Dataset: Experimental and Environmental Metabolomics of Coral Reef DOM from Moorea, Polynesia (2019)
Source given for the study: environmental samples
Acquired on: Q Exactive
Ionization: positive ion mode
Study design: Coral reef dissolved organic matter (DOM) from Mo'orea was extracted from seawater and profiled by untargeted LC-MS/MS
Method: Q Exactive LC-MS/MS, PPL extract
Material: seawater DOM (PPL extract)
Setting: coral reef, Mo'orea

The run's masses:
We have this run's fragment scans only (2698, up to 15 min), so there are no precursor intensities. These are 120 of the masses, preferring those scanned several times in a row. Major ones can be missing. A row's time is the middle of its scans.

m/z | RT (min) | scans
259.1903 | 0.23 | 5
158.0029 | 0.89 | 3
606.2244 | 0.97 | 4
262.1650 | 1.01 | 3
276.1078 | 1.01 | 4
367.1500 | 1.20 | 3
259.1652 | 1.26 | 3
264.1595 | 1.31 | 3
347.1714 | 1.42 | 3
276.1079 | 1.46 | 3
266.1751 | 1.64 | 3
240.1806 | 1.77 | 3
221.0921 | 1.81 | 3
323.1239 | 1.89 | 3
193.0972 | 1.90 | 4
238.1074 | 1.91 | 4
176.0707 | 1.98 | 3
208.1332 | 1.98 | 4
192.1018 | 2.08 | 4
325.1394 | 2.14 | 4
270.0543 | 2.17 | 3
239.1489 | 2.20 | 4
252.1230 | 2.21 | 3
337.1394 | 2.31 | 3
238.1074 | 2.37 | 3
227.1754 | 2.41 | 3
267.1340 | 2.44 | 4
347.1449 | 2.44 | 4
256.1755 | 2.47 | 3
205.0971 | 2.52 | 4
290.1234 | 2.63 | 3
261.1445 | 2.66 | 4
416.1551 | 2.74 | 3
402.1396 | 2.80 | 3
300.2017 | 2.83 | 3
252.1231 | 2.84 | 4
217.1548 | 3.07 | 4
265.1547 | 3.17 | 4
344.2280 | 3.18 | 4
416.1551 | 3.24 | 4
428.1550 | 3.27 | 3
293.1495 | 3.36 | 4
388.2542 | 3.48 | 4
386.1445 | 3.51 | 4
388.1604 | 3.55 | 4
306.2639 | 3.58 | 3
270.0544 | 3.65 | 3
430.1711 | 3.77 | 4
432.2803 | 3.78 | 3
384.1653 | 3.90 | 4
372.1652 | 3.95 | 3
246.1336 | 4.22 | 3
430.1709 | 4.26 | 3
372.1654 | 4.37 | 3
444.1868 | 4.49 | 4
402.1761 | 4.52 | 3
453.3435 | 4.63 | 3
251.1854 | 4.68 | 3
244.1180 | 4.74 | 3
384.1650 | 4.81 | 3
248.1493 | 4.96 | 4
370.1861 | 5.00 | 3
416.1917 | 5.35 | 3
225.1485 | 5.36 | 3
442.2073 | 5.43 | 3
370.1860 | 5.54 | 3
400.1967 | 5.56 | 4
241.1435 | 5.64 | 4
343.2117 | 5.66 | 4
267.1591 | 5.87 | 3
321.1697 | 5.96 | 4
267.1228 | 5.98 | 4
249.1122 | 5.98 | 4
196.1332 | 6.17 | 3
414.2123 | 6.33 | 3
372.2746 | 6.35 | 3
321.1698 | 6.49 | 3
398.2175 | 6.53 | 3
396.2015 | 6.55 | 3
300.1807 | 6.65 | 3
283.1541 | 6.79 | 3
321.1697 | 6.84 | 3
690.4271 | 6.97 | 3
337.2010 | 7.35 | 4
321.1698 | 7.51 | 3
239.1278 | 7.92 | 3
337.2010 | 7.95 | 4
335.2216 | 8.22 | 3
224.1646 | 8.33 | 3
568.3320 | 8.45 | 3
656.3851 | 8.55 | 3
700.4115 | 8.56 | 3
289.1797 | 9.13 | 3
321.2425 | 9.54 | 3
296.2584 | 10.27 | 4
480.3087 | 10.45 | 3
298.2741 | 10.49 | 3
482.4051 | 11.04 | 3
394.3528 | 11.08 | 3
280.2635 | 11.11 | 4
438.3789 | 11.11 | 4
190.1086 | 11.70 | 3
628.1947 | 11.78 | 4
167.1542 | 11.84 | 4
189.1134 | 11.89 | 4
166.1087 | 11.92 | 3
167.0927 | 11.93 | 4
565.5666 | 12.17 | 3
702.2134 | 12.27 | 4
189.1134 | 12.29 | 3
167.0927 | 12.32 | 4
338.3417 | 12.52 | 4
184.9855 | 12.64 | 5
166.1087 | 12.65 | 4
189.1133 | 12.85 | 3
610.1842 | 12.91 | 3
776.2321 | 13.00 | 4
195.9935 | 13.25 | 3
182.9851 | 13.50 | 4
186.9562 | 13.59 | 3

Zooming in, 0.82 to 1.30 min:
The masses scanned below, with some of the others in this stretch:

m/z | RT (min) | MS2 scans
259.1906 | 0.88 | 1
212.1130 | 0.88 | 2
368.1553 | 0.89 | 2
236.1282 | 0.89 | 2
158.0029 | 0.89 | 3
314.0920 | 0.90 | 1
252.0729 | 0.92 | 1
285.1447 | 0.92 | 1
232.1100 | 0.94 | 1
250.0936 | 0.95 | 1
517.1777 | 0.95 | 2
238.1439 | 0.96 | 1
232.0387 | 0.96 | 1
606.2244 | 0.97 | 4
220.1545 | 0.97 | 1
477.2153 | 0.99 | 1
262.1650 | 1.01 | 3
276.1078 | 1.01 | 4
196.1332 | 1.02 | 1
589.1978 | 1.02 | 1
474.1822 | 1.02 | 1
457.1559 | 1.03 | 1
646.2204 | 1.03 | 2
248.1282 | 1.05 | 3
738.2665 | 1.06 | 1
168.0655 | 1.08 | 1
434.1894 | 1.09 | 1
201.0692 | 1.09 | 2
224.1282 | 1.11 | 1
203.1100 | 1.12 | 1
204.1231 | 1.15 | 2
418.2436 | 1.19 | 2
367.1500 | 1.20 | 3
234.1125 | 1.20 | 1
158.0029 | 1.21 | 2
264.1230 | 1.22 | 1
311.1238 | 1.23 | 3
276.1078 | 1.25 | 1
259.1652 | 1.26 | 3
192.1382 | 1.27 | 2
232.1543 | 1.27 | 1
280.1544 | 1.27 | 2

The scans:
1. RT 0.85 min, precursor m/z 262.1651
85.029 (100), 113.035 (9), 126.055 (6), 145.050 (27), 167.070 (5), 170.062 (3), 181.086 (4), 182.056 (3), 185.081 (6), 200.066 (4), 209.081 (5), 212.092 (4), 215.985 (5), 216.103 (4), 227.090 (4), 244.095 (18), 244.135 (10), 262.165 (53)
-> Level 3: CAR 5:0;O | C12H23NO5 | [M+H]+. Only the carbons, unsaturation and extra oxygens of the chain are known.
Fragment ions: 262.165 C12H24NO5+ precursor; 185.081 C9H13O4+; 167.070 C9H11O3+; 145.050 C6H9O4+ (loss of C6H15NO); 126.055 C6H8NO2+; 85.029 C4H5O2+ (loss of C8H19NO3)

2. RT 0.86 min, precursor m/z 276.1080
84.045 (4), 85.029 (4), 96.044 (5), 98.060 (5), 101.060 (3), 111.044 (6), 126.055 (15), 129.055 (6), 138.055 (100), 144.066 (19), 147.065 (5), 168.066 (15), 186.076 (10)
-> Composition C11H18NO7+; not identified further. Estimated probability 1.00. Class: Organooxygen compounds.
Fragment ions: 186.076 C8H12NO4+ (loss of C3H6O3); 168.066 C8H10NO3+ (loss of C3H8O4); 147.065 C6H11O4+ (loss of C5H7NO3); 144.066 C6H10NO3+ (loss of C5H8O4); 138.055 C7H8NO2+ (loss of C4H10O5); 129.055 C6H9O3+ (loss of C5H9NO4); 126.055 C6H8NO2+ (loss of C5H10O5); 111.044 C6H7O2+ (loss of C5H11NO5); 98.060 C5H8NO+ (loss of C6H10O6); 96.044 C5H6NO+ (loss of C6H12O6)

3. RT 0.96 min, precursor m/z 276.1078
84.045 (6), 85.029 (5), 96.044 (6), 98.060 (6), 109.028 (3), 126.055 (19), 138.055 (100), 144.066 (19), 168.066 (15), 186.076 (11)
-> Composition C11H18NO7+; not identified further. Estimated probability 1.00. Class: Organooxygen compounds.
Fragment ions: 186.076 C8H12NO4+ (loss of C3H6O3); 168.066 C8H10NO3+ (loss of C3H8O4); 144.066 C6H10NO3+ (loss of C5H8O4); 138.055 C7H8NO2+ (loss of C4H10O5); 126.055 C6H8NO2+ (loss of C5H10O5); 98.060 C5H8NO+ (loss of C6H10O6); 96.044 C5H6NO+ (loss of C6H12O6); 85.029 C4H5O2+ (loss of C7H13NO5); 84.045 C4H6NO+ (loss of C7H12O6)

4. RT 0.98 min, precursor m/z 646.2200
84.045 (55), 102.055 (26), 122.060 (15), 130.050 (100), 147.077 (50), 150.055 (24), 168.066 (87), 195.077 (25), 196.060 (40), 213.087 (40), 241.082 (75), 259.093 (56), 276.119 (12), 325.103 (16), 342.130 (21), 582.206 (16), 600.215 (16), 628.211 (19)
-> C25H36N5O15+; most likely C25H35N5O15 as [M+H]+. No structure assigned. Estimated probability 0.95. Class: Carboxylic acids and derivatives.
Fragment ions: 628.211 C25H34N5O14+ (loss of H2O); 600.215 C24H34N5O13+ (loss of CH2O2); 582.206 C24H32N5O12+ (loss of CH2O2 + H2O); 342.130 C14H20N3O7+; 325.103 C14H17N2O7+; 276.119 C10H18N3O6+; 259.093 C10H15N2O6+; 241.082 C10H13N2O5+; 213.087 C9H13N2O4+; 196.060 C9H10NO4+; 195.077 C9H11N2O3+; 168.066 C8H10NO3+; 150.055 C8H8NO2+; 147.077 C5H11N2O3+; 130.050 C5H8NO3+; 122.060 C7H8NO+; 102.055 C4H8NO2+; 84.045 C4H6NO+

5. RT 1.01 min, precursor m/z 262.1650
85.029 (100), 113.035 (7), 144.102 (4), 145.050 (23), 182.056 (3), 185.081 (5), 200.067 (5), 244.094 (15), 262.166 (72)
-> Level 3: CAR 5:0;O | C12H23NO5 | [M+H]+. The places of the oxygens and of any double bond are not determined.
Fragment ions: 262.166 C12H24NO5+ precursor; 185.081 C9H13O4+; 145.050 C6H9O4+ (loss of C6H15NO); 144.102 C7H14NO2+ (loss of C5H10O3); 85.029 C4H5O2+ (loss of C8H19NO3)

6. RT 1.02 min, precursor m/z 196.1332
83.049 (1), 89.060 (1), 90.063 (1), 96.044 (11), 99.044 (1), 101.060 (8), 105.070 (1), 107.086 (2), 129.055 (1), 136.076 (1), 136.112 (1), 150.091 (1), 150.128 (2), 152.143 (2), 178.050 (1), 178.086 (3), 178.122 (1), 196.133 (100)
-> Composition C11H18NO2+; not identified further. Estimated probability 0.95.
Fragment ions: 196.133 C11H18NO2+ precursor; 178.122 C11H16NO+ (loss of H2O); 152.143 C10H18N+ (loss of CO2); 150.128 C10H16N+ (loss of CH2O2); 150.091 C9H12NO+ (loss of C2H6O); 136.112 C9H14N+ (loss of C2H4O2); 136.076 C8H10NO+ (loss of C3H8O); 107.086 C8H11+ (loss of C3H7NO2); 105.070 C8H9+ (loss of C3H9NO2); 101.060 C5H9O2+ (loss of C6H9N); 99.044 C5H7O2+ (loss of C6H11N); 96.044 C5H6NO+ (loss of C6H12O); 83.049 C5H7O+ (loss of C6H11NO)

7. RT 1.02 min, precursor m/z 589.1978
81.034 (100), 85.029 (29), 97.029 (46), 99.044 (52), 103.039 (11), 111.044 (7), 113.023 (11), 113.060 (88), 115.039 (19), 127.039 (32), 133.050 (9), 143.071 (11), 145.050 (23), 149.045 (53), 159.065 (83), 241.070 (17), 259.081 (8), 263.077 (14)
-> Ion formula probably C22H37O18+. Estimated probability 0.70.
Fragment ions: 263.077 C10H15O8+; 259.081 C11H15O7+; 241.070 C11H13O6+; 159.065 C7H11O4+; 149.045 C5H9O5+; 145.050 C6H9O4+; 143.071 C7H11O3+; 133.050 C5H9O4+; 127.039 C6H7O3+; 115.039 C5H7O3+; 113.060 C6H9O2+; 113.023 C5H5O3+; 111.044 C6H7O2+; 103.039 C4H7O3+; 99.044 C5H7O2+; 97.029 C5H5O2+; 85.029 C4H5O2+; 81.034 C5H5O+

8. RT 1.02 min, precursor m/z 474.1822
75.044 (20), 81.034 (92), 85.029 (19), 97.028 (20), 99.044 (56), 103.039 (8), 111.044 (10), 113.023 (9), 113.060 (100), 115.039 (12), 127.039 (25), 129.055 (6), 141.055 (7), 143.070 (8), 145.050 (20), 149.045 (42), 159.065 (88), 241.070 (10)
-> C17H32NO14+; most likely C17H28O14 as [M+NH4]+. No structure assigned. Estimated probability 0.94.
Fragment ions: 159.065 C7H11O4+; 149.045 C5H9O5+; 145.050 C6H9O4+; 143.070 C7H11O3+; 141.055 C7H9O3+; 129.055 C6H9O3+; 127.039 C6H7O3+; 115.039 C5H7O3+; 113.060 C6H9O2+; 113.023 C5H5O3+; 111.044 C6H7O2+; 103.039 C4H7O3+; 99.044 C5H7O2+; 97.028 C5H5O2+; 85.029 C4H5O2+; 81.034 C5H5O+; 75.044 C3H7O2+

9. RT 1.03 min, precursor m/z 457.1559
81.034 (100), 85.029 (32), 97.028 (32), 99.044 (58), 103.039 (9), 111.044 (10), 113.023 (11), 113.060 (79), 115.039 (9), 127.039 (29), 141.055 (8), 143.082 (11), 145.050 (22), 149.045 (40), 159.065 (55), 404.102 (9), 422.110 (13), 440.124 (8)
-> Comes out with scan 8, and together they fit one molecule, C17H28O14, as [M+NH4]+ there and [M+H]+ here. The ion is then C17H29O14+.
Fragment ions: 159.065 C7H11O4+; 149.045 C5H9O5+; 145.050 C6H9O4+; 141.055 C7H9O3+; 127.039 C6H7O3+; 115.039 C5H7O3+; 113.060 C6H9O2+; 113.023 C5H5O3+; 111.044 C6H7O2+; 103.039 C4H7O3+; 99.044 C5H7O2+; 97.028 C5H5O2+; 85.029 C4H5O2+; 81.034 C5H5O+

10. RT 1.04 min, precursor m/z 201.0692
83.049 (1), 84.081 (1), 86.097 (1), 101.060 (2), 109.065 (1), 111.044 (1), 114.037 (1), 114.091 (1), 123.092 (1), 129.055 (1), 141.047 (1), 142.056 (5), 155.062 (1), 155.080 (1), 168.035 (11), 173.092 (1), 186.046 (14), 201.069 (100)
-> Composition C8H13N2O2S+; not identified further. Estimated probability 0.90.
Fragment ions: 201.069 C8H13N2O2S+ precursor; 186.046 C7H10N2O2S+•; 168.035 C7H8N2OS+•; 123.092 C7H11N2+ (loss of CH2O2S); 114.037 C5H8NS+ (loss of C3H5NO2); 111.044 C6H7O2+ (loss of C2H6N2S); 101.060 C5H9O2+ (loss of C3H4N2S); 86.097 C5H12N+ (loss of C3HNO2S); 84.081 C5H10N+ (loss of C3H3NO2S); 83.049 C5H7O+ (loss of C3H6N2OS)

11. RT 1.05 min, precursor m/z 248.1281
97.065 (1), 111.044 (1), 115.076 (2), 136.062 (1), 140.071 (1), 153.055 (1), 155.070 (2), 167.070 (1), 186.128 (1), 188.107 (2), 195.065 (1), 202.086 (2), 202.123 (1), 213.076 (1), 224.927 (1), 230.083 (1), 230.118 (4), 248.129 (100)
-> Composition C14H18NO3+; not identified further. Estimated probability 0.99.
Structure candidates for C14H17NO3 [M+H]+, most likely first: O=C1CC2CCCCC23C2=CC(O)OC2=CCN13 (16%); something else (84%)
Fragment ions: 248.129 C14H18NO3+ precursor; 230.118 C14H16NO2+ (loss of H2O); 202.123 C13H16NO+ (loss of CH2O2); 202.086 C12H12NO2+ (loss of C2H6O); 188.107 C12H14NO+ (loss of C2H4O2); 186.128 C13H16N+ (loss of CH2O3); 167.070 C9H11O3+ (loss of C5H7N); 155.070 C8H11O3+ (loss of C6H7N); 153.055 C8H9O3+ (loss of C6H9N); 140.071 C7H10NO2+ (loss of C7H8O); 115.076 C6H11O2+ (loss of C8H7NO); 111.044 C6H7O2+ (loss of C8H11NO); 97.065 C6H9O+ (loss of C8H9NO2)

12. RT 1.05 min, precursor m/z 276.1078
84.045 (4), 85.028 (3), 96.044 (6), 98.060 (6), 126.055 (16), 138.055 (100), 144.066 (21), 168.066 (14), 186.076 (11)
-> Composition C11H18NO7+; not identified further. Estimated probability 1.00. Class: Organooxygen compounds.
Fragment ions: 186.076 C8H12NO4+ (loss of C3H6O3); 168.066 C8H10NO3+ (loss of C3H8O4); 144.066 C6H10NO3+ (loss of C5H8O4); 138.055 C7H8NO2+ (loss of C4H10O5); 126.055 C6H8NO2+ (loss of C5H10O5); 98.060 C5H8NO+ (loss of C6H10O6); 96.044 C5H6NO+ (loss of C6H12O6)

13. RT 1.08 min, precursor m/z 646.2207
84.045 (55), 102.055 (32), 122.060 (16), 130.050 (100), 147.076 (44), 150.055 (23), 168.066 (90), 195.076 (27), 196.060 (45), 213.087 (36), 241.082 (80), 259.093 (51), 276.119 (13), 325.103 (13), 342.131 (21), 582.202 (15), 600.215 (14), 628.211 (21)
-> C25H36N5O15+; most likely C25H35N5O15 as [M+H]+. No structure assigned. Estimated probability 0.95. Class: Carboxylic acids and derivatives.
Fragment ions: 628.211 C25H34N5O14+ (loss of H2O); 600.215 C24H34N5O13+ (loss of CH2O2); 582.202 C21H34N4O15+•; 342.131 C16H22O8+•; 325.103 C14H17N2O7+; 276.119 C10H18N3O6+; 259.093 C10H15N2O6+; 241.082 C10H13N2O5+; 213.087 C9H13N2O4+; 196.060 C9H10NO4+; 195.076 C9H11N2O3+; 168.066 C8H10NO3+; 150.055 C8H8NO2+; 147.076 C5H11N2O3+; 130.050 C5H8NO3+; 122.060 C7H8NO+; 102.055 C4H8NO2+; 84.045 C4H6NO+

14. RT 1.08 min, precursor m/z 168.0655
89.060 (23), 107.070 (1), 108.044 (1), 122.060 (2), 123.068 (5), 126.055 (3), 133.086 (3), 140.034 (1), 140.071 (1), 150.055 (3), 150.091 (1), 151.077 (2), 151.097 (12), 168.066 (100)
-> C8H10NO3+; most likely C8H9NO3 as [M+H]+. No structure assigned.

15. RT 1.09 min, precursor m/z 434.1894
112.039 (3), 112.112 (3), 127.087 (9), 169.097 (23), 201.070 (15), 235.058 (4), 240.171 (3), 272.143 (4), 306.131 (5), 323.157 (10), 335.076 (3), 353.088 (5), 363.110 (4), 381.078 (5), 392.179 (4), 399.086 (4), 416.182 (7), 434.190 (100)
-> Ion formula probably C17H32N5O4S2+. Estimated probability 0.53.
Fragment ions: 434.190 C17H32N5O4S2+ precursor; 392.179 C15H30N5O3S2+ (loss of C2H2O); 323.157 C12H27N4O2S2+ (loss of C5H5NO2); 306.131 C12H24N3O2S2+ (loss of C5H8N2O2); 272.143 C12H22N3O2S+ (loss of C5H10N2O2S); 240.171 C12H22N3O2+ (loss of C5H10N2O2S2); 169.097 C8H13N2O2+; 127.087 C6H11N2O+; 112.112 C7H14N+; 112.039 C5H6NO2+

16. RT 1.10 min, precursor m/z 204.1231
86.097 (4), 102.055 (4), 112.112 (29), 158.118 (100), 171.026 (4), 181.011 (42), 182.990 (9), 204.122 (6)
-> Composition C9H18NO4+; not identified further. Estimated probability 1.00. Class: Carboxylic acids and derivatives.
Fragment ions: 204.122 C9H18NO4+ precursor; 158.118 C8H16NO2+ (loss of CH2O2); 112.112 C7H14N+ (loss of C2H4O4); 102.055 C4H8NO2+ (loss of C5H10O2)

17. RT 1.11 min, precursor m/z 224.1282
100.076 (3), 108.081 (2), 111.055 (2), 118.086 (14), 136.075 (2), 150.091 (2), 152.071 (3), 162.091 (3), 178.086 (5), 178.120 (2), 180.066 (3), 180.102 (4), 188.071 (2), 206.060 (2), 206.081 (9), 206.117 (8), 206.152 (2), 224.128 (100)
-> Composition C12H18NO3+; not identified further. Estimated probability 0.99.
Fragment ions: 224.128 C12H18NO3+ precursor; 206.117 C12H16NO2+ (loss of H2O); 180.102 C10H14NO2+ (loss of C2H4O); 180.066 C9H10NO3+ (loss of C3H8); 178.086 C10H12NO2+ (loss of C2H6O); 162.091 C10H12NO+ (loss of C2H6O2); 152.071 C8H10NO2+ (loss of C4H8O); 150.091 C9H12NO+ (loss of C3H6O2); 136.075 C8H10NO+ (loss of C4H8O2); 118.086 C5H12NO2+ (loss of C7H6O); 108.081 C7H10N+ (loss of C5H8O3); 100.076 C5H10NO+ (loss of C7H8O2)

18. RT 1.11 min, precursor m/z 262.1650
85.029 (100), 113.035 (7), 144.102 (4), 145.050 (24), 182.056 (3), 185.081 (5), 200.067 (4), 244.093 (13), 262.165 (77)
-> Fragments are those of a acylcarnitine. Mass fits CAR 5:0;O, C12H23NO5, as [M+H]+. The places of the oxygens and of any double bond are not determined.
Fragment ions: 262.165 C12H24NO5+ precursor; 185.081 C9H13O4+; 145.050 C6H9O4+ (loss of C6H15NO); 85.029 C4H5O2+ (loss of C8H19NO3)

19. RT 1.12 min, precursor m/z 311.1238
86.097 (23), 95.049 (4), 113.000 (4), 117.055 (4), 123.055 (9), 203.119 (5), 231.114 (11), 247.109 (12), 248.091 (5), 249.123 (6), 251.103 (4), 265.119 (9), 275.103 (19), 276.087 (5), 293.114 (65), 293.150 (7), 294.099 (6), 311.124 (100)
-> C14H19N2O6+; most likely C14H18N2O6 as [M+H]+. No structure assigned. Estimated probability 0.84. Class: Carboxylic acids and derivatives.
Fragment ions: 311.124 C14H19N2O6+ precursor; 293.114 C14H17N2O5+ (loss of H2O); 276.087 C14H14NO5+ (loss of H2O + NH3); 275.103 C14H15N2O4+ (loss of 2 H2O); 265.119 C13H17N2O4+ (loss of CH2O2); 251.103 C12H15N2O4+ (loss of C2H4O2); 249.123 C13H17N2O3+ (loss of CH2O3); 248.091 C13H14NO4+ (loss of CH5NO2); 247.109 C13H15N2O3+ (loss of CH2O2 + H2O); 231.114 C13H15N2O2+ (loss of CH4O4); 203.119 C12H15N2O+ (loss of C2H4O5); 123.055 C6H7N2O+ (loss of C8H12O5); 117.055 C5H9O3+ (loss of C9H10N2O3); 95.049 C6H7O+; 86.097 C5H12N+

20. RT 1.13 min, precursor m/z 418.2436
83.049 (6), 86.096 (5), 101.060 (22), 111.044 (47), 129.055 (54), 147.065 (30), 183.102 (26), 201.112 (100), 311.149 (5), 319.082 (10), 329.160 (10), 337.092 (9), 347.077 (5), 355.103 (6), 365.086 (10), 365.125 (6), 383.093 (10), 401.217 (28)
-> Composition C20H36NO8+; not identified further. Estimated probability 1.00.
Fragment ions: 401.217 C20H33O8+ (loss of NH3); 329.160 C16H25O7+ (loss of C4H11NO); 201.112 C10H17O4+; 183.102 C10H15O3+; 147.065 C6H11O4+; 129.055 C6H9O3+; 111.044 C6H7O2+; 101.060 C5H9O2+; 83.049 C5H7O+

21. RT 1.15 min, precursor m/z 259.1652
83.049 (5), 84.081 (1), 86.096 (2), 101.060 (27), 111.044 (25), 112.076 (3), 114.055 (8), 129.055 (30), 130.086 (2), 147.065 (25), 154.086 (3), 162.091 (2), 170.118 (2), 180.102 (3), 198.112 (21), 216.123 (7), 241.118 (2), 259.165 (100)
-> Ion formula probably C12H23N2O4+. Estimated probability 0.65.
Fragment ions: 259.165 C12H23N2O4+ precursor; 216.123 C10H18NO4+ (loss of C2H5N); 198.112 C10H16NO3+ (loss of C2H7NO); 180.102 C10H14NO2+; 170.118 C9H16NO2+ (loss of C3H7NO2); 162.091 C10H12NO+; 154.086 C8H12NO2+ (loss of C4H11NO2); 147.065 C6H11O4+ (loss of C6H12N2); 130.086 C6H12NO2+ (loss of C6H11NO2); 129.055 C6H9O3+ (loss of C6H14N2O); 114.055 C5H8NO2+ (loss of C7H15NO2); 112.076 C6H10NO+ (loss of C6H13NO3); 111.044 C6H7O2+ (loss of C6H16N2O2); 101.060 C5H9O2+ (loss of C7H14N2O2); 86.096 C5H12N+ (loss of C7H11NO4); 84.081 C5H10N+ (loss of C7H13NO4); 83.049 C5H7O+ (loss of C7H16N2O3)

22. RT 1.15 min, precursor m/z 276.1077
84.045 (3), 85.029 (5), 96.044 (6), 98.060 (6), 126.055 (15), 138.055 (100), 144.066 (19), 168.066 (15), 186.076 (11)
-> Composition C11H18NO7+; not identified further. Estimated probability 1.00. Class: Organooxygen compounds.
Fragment ions: 186.076 C8H12NO4+ (loss of C3H6O3); 168.066 C8H10NO3+ (loss of C3H8O4); 144.066 C6H10NO3+ (loss of C5H8O4); 138.055 C7H8NO2+ (loss of C4H10O5); 126.055 C6H8NO2+ (loss of C5H10O5); 98.060 C5H8NO+ (loss of C6H10O6); 96.044 C5H6NO+ (loss of C6H12O6); 85.029 C4H5O2+ (loss of C7H13NO5)

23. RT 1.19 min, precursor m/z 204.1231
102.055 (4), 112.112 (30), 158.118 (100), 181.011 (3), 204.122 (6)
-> Composition C9H18NO4+; not identified further. Estimated probability 1.00. Class: Carboxylic acids and derivatives.
Fragment ions: 204.122 C9H18NO4+ precursor; 158.118 C8H16NO2+ (loss of CH2O2); 112.112 C7H14N+ (loss of C2H4O4); 102.055 C4H8NO2+ (loss of C5H10O2)

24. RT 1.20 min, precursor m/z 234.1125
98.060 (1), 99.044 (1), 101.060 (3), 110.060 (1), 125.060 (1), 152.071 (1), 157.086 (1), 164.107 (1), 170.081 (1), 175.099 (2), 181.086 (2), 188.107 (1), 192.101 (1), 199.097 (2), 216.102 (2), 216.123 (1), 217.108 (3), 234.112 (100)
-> Composition C13H16NO3+; not identified further. Estimated probability 0.99.
Fragment ions: 234.112 C13H16NO3+ precursor; 216.102 C13H14NO2+ (loss of H2O); 192.101 C11H14NO2+ (loss of C2H2O); 188.107 C12H14NO+ (loss of CH2O2); 181.086 C10H13O3+ (loss of C3H3N); 175.099 C11H13NO+•; 170.081 C8H12NO3+ (loss of C5H4); 164.107 C10H14NO+ (loss of C3H2O2); 157.086 C8H13O3+ (loss of C5H3N); 152.071 C8H10NO2+ (loss of C5H6O); 125.060 C7H9O2+ (loss of C6H7NO); 110.060 C6H8NO+ (loss of C7H8O2); 101.060 C5H9O2+ (loss of C8H7NO); 99.044 C5H7O2+ (loss of C8H9NO); 98.060 C5H8NO+ (loss of C8H8O2)

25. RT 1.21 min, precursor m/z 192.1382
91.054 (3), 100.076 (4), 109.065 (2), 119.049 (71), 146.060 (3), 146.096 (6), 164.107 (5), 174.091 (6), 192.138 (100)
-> Composition C12H18NO+; not identified further. Estimated probability 1.00. Class: Benzene and substituted derivatives.
Fragment ions: 192.138 C12H18NO+ precursor; 164.107 C10H14NO+ (loss of C2H4); 146.096 C10H12N+ (loss of C2H6O); 119.049 C8H7O+ (loss of C4H11N); 100.076 C5H10NO+ (loss of C7H8)

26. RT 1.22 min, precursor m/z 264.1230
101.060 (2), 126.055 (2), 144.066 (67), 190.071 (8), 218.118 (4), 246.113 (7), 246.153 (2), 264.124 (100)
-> C14H18NO4+; most likely C14H17NO4 as [M+H]+. No structure assigned. Estimated probability 0.78.
Structure candidates for C14H17NO4 [M+H]+, most likely first: 2-morpholin-4-yl-4-oxo-4-phenylbutanoic acid, O=C(CC(C(=O)O)N1CCOCC1)c1ccccc1 (31%); something else (69%)
Fragment ions: 264.124 C14H18NO4+ precursor; 246.113 C14H16NO3+ (loss of H2O); 218.118 C13H16NO2+ (loss of CH2O2); 144.066 C6H10NO3+ (loss of C8H8O)

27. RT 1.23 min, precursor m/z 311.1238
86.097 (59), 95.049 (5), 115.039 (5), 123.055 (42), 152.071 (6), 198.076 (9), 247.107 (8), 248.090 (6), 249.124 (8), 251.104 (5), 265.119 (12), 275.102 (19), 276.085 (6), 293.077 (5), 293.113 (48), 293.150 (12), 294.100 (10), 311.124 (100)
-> C14H19N2O6+; most likely C14H18N2O6 as [M+H]+. No structure assigned. Estimated probability 0.72.
Structure candidates for C14H18N2O6 [M+H]+, most likely first: O=C(O)CCCCN=CC=C1C=C(C(=O)O)NC(C(=O)O)C1 (7%); NC(=O)CCC(NC(Cc1ccc(O)cc1)C(=O)O)C(=O)O (6%); something else (87%)
Fragment ions: 311.124 C14H19N2O6+ precursor; 293.113 C14H17N2O5+ (loss of H2O); 275.102 C14H15N2O4+ (loss of 2 H2O); 265.119 C13H17N2O4+ (loss of CH2O2); 249.124 C13H17N2O3+ (loss of CH2O3); 247.107 C13H15N2O3+ (loss of CH2O2 + H2O); 198.076 C9H12NO4+ (loss of C5H7NO2); 152.071 C8H10NO2+ (loss of C6H9NO4); 123.055 C6H7N2O+ (loss of C8H12O5); 115.039 C5H7O3+ (loss of C9H12N2O3); 95.049 C6H7O+; 86.097 C5H12N+

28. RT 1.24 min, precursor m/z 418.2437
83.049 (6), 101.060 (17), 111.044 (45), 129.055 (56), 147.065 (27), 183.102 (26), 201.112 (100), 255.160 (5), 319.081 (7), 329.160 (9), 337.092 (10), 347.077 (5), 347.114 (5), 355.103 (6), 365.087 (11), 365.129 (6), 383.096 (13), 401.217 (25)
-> Composition C20H36NO8+; not identified further. Estimated probability 1.00.
Fragment ions: 401.217 C20H33O8+ (loss of NH3); 329.160 C16H25O7+ (loss of C4H11NO); 255.160 C14H23O4+ (loss of C6H13NO4); 201.112 C10H17O4+; 183.102 C10H15O3+; 147.065 C6H11O4+; 129.055 C6H9O3+; 111.044 C6H7O2+; 101.060 C5H9O2+; 83.049 C5H7O+

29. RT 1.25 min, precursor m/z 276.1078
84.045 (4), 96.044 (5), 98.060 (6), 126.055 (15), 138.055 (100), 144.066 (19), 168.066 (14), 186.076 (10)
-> Composition C11H18NO7+; not identified further. Estimated probability 1.00. Class: Organooxygen compounds.
Fragment ions: 186.076 C8H12NO4+ (loss of C3H6O3); 168.066 C8H10NO3+ (loss of C3H8O4); 144.066 C6H10NO3+ (loss of C5H8O4); 138.055 C7H8NO2+ (loss of C4H10O5); 126.055 C6H8NO2+ (loss of C5H10O5); 98.060 C5H8NO+ (loss of C6H10O6); 96.044 C5H6NO+ (loss of C6H12O6)

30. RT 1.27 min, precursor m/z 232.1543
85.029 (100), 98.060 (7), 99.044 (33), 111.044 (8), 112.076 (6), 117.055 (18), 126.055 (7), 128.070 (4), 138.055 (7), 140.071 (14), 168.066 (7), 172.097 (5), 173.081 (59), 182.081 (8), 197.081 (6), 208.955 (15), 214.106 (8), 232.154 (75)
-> acylcarnitine; CAR 4:0; C11H21NO4; [M+H]+.
Fragment ions: 232.154 C11H22NO4+ precursor; 173.081 C8H13O4+ (loss of C3H9N); 172.097 C8H14NO3+ (loss of C3H8O); 128.070 C6H10NO2+ (loss of C5H12O2); 126.055 C6H8NO2+; 117.055 C5H9O3+ (loss of C6H13NO); 112.076 C6H10NO+ (loss of C5H12O3); 111.044 C6H7O2+; 99.044 C5H7O2+ (loss of C6H15NO2); 98.060 C5H8NO+ (loss of C6H14O3); 85.029 C4H5O2+ (loss of C7H17NO2)

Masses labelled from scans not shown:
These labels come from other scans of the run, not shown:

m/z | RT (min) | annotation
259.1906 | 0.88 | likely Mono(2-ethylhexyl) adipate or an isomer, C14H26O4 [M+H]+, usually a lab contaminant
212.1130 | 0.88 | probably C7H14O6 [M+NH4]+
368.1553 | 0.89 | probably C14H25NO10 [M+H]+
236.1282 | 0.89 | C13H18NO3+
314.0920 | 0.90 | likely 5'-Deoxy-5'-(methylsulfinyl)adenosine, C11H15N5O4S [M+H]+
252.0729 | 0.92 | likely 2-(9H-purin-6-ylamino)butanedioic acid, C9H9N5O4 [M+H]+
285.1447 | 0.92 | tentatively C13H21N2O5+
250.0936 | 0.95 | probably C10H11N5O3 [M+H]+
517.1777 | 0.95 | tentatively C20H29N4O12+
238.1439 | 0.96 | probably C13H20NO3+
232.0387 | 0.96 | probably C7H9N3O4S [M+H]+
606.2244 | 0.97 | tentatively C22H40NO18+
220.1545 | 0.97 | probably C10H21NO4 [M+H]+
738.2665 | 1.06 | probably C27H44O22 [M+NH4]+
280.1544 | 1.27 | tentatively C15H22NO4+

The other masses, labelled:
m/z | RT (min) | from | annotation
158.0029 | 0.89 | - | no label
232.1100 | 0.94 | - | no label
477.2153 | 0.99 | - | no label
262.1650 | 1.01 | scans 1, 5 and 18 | CAR 5:0;O, C12H23NO5 [M+H]+
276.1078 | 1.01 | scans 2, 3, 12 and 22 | C11H18NO7+
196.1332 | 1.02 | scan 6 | C11H18NO2+
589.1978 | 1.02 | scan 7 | tentatively C22H37O18+
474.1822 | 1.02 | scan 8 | probably C17H28O14 [M+NH4]+
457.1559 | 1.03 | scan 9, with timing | probably [M+H]+ of the molecule that gives 474.1822 (C17H28O14)
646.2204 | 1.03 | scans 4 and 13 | probably C25H35N5O15 [M+H]+
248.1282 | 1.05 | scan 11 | C14H18NO3+
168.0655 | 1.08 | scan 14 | probably C8H9NO3 [M+H]+
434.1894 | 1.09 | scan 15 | tentatively C17H32N5O4S2+
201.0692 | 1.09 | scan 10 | C8H13N2O2S+
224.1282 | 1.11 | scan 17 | C12H18NO3+
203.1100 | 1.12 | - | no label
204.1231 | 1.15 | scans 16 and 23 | C9H18NO4+
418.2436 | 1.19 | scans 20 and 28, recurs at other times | C20H36NO8+ (perhaps background, or a peak's tail)
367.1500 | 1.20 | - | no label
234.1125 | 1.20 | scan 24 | C13H16NO3+
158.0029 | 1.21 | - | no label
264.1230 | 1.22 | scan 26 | probably C14H17NO4 [M+H]+
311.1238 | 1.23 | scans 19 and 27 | probably C14H18N2O6 [M+H]+
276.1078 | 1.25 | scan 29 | C11H18NO7+
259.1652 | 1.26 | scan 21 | tentatively C12H23N2O4+
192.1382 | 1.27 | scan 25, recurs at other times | C12H18NO+ (perhaps background, or a peak's tail)
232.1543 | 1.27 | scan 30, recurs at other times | CAR 4:0, C11H21NO4 [M+H]+ (perhaps background, or a peak's tail)

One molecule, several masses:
- At 1.02 min, 2 masses probably come from one molecule, C17H28O14: 474.1822 [M+NH4]+ and 457.1559 [M+H]+.